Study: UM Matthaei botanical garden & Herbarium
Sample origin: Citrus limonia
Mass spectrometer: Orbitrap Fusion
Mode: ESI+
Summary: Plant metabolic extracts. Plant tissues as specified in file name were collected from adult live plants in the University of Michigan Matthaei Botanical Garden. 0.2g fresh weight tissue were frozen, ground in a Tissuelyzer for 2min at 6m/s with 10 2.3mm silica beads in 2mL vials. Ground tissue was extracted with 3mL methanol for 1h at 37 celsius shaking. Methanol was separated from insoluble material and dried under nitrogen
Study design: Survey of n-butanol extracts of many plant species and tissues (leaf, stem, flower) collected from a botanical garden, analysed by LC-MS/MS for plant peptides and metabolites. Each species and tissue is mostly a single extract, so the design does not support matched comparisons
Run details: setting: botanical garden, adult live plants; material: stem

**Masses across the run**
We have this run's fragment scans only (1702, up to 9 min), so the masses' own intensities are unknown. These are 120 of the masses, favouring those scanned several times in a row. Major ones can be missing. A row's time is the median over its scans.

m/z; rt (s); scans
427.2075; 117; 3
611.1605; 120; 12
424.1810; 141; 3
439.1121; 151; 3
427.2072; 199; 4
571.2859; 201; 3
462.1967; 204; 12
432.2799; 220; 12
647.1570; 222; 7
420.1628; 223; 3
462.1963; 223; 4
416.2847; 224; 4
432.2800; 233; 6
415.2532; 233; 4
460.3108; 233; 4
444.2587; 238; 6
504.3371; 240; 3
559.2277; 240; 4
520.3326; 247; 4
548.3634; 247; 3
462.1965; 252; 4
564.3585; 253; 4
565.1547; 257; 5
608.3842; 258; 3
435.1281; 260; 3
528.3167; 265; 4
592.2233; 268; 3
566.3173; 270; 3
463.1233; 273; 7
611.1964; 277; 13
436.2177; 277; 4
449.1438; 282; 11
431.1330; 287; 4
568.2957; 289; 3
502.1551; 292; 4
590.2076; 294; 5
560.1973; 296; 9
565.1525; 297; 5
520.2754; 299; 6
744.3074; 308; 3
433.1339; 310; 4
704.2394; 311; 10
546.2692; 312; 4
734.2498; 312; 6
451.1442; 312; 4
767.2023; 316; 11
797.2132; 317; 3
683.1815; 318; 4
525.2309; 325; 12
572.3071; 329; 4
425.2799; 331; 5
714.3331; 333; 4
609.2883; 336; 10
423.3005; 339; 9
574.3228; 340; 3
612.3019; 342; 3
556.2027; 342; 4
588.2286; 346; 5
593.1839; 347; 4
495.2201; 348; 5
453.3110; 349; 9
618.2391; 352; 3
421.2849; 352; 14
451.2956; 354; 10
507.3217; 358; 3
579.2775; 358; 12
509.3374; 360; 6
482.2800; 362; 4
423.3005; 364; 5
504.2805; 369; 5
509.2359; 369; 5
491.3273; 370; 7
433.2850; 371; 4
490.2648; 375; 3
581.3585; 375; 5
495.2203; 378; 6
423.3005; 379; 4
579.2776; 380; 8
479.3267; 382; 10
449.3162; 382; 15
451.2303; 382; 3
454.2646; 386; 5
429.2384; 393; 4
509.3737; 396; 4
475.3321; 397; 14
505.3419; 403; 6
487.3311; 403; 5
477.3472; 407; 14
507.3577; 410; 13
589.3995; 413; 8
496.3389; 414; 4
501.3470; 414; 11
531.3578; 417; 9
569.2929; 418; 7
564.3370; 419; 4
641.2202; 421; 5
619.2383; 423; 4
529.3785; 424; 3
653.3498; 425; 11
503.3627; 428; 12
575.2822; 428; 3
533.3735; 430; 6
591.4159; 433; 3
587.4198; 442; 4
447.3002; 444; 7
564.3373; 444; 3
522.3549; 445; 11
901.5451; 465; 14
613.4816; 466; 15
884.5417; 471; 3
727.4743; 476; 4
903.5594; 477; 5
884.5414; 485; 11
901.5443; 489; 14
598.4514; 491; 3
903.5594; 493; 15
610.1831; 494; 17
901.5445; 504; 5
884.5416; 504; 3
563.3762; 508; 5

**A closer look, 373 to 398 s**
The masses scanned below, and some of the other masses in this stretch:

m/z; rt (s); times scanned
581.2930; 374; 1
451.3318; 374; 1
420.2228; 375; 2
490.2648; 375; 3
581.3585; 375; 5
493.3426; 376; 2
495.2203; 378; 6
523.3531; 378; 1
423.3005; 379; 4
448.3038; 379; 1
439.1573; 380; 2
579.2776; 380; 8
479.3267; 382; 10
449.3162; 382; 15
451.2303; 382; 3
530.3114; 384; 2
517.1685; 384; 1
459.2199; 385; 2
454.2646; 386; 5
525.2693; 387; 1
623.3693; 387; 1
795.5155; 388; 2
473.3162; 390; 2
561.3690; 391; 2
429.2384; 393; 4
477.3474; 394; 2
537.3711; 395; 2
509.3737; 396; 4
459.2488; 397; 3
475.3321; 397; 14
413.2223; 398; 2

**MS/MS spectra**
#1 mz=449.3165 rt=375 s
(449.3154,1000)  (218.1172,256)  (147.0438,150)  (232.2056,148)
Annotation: Tentative formulas, best first: C29H41N2O2+ 0.71. The first would be C29H40N2O2 as [M+H]+. Assuming C29H41N2O2+: assigned ions: 232.2056 C16H26N+, 218.1172 C13H16NO2+, 147.0438 C9H7O2+. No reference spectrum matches.

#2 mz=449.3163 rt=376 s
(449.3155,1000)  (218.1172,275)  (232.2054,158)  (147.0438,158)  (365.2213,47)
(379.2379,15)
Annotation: Tentative formulas, best first: C29H41N2O2+ 0.41. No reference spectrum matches.

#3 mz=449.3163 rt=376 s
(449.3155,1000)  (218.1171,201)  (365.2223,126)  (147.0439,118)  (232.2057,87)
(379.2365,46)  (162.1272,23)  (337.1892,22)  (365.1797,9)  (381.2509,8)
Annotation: Tentative formulas, best first: C29H41N2O2+ 0.59. The first would be C29H40N2O2 as [M+H]+. Assuming C29H41N2O2+: peaks explained: 365.2223 C23H29N2O2+, 232.2057 C16H26N+, 218.1171 C13H16NO2+, 162.1272 C11H16N+, 147.0439 C9H7O2+. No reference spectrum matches.

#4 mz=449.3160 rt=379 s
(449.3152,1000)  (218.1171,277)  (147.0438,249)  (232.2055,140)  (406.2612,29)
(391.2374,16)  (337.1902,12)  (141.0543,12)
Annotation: Formula C29H40N2O2 ([M+H]+), rings plus double bonds: 11. No structure assigned.
Assigned peaks: 449.3152 = C29H41N2O2+ (precursor) | 406.2612 = C26H34N2O2+• | 391.2374 = C25H31N2O2+ (loss of C4H10) | 337.1902 = C21H25N2O2+ | 232.2055 = C16H26N+ | 218.1171 = C13H16NO2+ | 147.0438 = C9H7O2+

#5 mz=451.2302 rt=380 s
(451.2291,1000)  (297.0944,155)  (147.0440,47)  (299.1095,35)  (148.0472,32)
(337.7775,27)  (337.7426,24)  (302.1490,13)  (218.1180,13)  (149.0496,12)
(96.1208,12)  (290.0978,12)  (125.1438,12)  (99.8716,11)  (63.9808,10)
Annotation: Tentative composition C22H36NaO8+. (p = 0.70).
Assigned peaks: 451.2291 = C22H36NaO8+ (precursor) | 299.1095 = C12H20NaO7+ | 297.0944 = C12H18NaO7+ | 147.0440 = C9H7O2+

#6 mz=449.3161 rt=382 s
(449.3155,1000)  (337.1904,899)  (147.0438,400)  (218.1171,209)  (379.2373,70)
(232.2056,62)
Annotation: Tentative composition C29H41N2O2+. (p = 0.53).
Assigned peaks: 449.3155 = C29H41N2O2+ (precursor) | 379.2373 = C24H31N2O2+ (loss of C5H10) | 337.1904 = C21H25N2O2+ | 232.2056 = C16H26N+ | 218.1171 = C13H16NO2+ | 147.0438 = C9H7O2+

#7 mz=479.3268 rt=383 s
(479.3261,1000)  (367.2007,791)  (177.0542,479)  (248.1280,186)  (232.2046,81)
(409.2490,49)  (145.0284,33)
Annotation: Tentative formulas, best first: C30H43N2O3+ 0.73. The first would be C30H42N2O3 as [M+H]+. Assuming C30H43N2O3+: assigned ions: 409.2490 C25H33N2O3+, 367.2007 C22H27N2O3+, 248.1280 C14H18NO3+, 177.0542 C10H9O3+, 145.0284 C9H5O2+. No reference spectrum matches.

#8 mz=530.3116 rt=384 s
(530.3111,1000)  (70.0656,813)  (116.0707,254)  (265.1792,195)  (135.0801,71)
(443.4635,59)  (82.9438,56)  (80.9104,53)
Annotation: C30H44NO7+; most likely C30H43NO7 as [M+H]+. No structure assigned. (p = 0.82). Likely class: Benzene and substituted derivatives.
Assigned peaks: 530.3111 = C30H44NO7+ (precursor) | 265.1792 = C16H25O3+ | 135.0801 = C9H11O+ | 116.0707 = C5H10NO2+ | 70.0656 = C4H8N+

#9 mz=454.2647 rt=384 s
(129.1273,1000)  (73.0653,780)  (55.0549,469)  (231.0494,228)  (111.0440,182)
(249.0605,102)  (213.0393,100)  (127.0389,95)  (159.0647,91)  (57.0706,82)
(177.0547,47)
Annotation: By mass alone: 129.1273 C8H17O+, 127.0389 C6H7O3+, 111.0440 C6H7O2+, 73.0653 C4H9O+. Formula: undetermined. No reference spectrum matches.

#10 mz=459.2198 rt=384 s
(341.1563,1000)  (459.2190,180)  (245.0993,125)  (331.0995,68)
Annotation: Tentative formulas, best first: C20H36NaO10+ 0.66; C26H35O5S+ 0.31. The first would be C20H36O10 as [M+Na]+. Assuming C20H36NaO10+: peaks explained: 341.1563 C15H26NaO7+, 331.0995 C12H20NaO9+, 245.0993 C9H18NaO6+. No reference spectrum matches.

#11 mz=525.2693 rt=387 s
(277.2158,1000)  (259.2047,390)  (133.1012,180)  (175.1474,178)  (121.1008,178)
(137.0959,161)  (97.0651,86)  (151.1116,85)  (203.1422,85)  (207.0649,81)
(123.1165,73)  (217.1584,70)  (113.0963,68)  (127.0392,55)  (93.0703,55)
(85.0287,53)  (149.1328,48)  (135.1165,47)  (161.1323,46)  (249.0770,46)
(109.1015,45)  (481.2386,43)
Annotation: Tentative composition C27H41O10+. Another ion of the same compound would help confirm this. (p = 0.62).
Assigned peaks: 277.2158 = C18H29O2+ | 217.1584 = C15H21O+ | 207.0649 = C11H11O4+ | 175.1474 = C13H19+ | 161.1323 = C12H17+ | 151.1116 = C10H15O+ | 149.1328 = C11H17+ | 137.0959 = C9H13O+ | 135.1165 = C10H15+ | 133.1012 = C10H13+ | 127.0392 = C6H7O3+ | 123.1165 = C9H15+ | 121.1008 = C9H13+ | 113.0963 = C7H13O+ | 109.1015 = C8H13+ | 97.0651 = C6H9O+ | 93.0703 = C7H9+ | 85.0287 = C4H5O2+

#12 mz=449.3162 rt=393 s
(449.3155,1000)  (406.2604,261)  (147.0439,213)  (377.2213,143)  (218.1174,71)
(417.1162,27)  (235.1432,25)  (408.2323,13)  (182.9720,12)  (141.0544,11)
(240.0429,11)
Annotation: Tentative composition C29H41N2O2+.

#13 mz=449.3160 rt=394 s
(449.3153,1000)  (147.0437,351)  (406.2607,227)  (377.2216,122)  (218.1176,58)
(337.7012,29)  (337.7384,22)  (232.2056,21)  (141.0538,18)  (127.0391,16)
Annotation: Tentative composition C29H41N2O2+. (p = 0.54).
Assigned peaks: 449.3153 = C29H41N2O2+ (precursor) | 406.2607 = C26H34N2O2+• | 377.2216 = C24H29N2O2+ (loss of C5H12) | 232.2056 = C16H26N+ | 218.1176 = C13H16NO2+ | 147.0437 = C9H7O2+

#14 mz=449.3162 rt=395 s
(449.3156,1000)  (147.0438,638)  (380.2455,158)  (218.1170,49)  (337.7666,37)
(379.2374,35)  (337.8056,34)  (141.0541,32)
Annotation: Tentative formulas, best first: C29H41N2O2+ 0.49. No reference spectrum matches.

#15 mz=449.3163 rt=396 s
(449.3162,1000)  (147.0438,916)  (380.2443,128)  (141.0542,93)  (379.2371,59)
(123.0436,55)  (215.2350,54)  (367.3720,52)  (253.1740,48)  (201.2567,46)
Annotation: Tentative formulas, best first: C29H41N2O2+ 0.27. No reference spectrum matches.

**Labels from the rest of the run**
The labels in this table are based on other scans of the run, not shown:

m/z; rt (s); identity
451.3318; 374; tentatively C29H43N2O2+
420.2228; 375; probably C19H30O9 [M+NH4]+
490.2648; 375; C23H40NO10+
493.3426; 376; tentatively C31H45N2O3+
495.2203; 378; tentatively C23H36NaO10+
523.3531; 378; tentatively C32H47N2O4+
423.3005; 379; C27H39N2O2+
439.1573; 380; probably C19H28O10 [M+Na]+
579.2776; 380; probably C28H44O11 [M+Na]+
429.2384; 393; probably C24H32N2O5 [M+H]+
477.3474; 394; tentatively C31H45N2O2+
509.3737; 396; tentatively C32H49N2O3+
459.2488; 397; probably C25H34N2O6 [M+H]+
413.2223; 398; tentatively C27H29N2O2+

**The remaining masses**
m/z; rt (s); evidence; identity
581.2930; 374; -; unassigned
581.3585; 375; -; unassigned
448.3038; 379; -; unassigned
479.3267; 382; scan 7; unassigned
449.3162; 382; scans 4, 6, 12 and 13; probably C29H40N2O2 [M+H]+
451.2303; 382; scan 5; tentatively C22H36NaO8+
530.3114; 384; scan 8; probably C30H43NO7 [M+H]+
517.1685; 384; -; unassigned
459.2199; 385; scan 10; unassigned
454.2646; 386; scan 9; unassigned
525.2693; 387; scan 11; tentatively C27H41O10+
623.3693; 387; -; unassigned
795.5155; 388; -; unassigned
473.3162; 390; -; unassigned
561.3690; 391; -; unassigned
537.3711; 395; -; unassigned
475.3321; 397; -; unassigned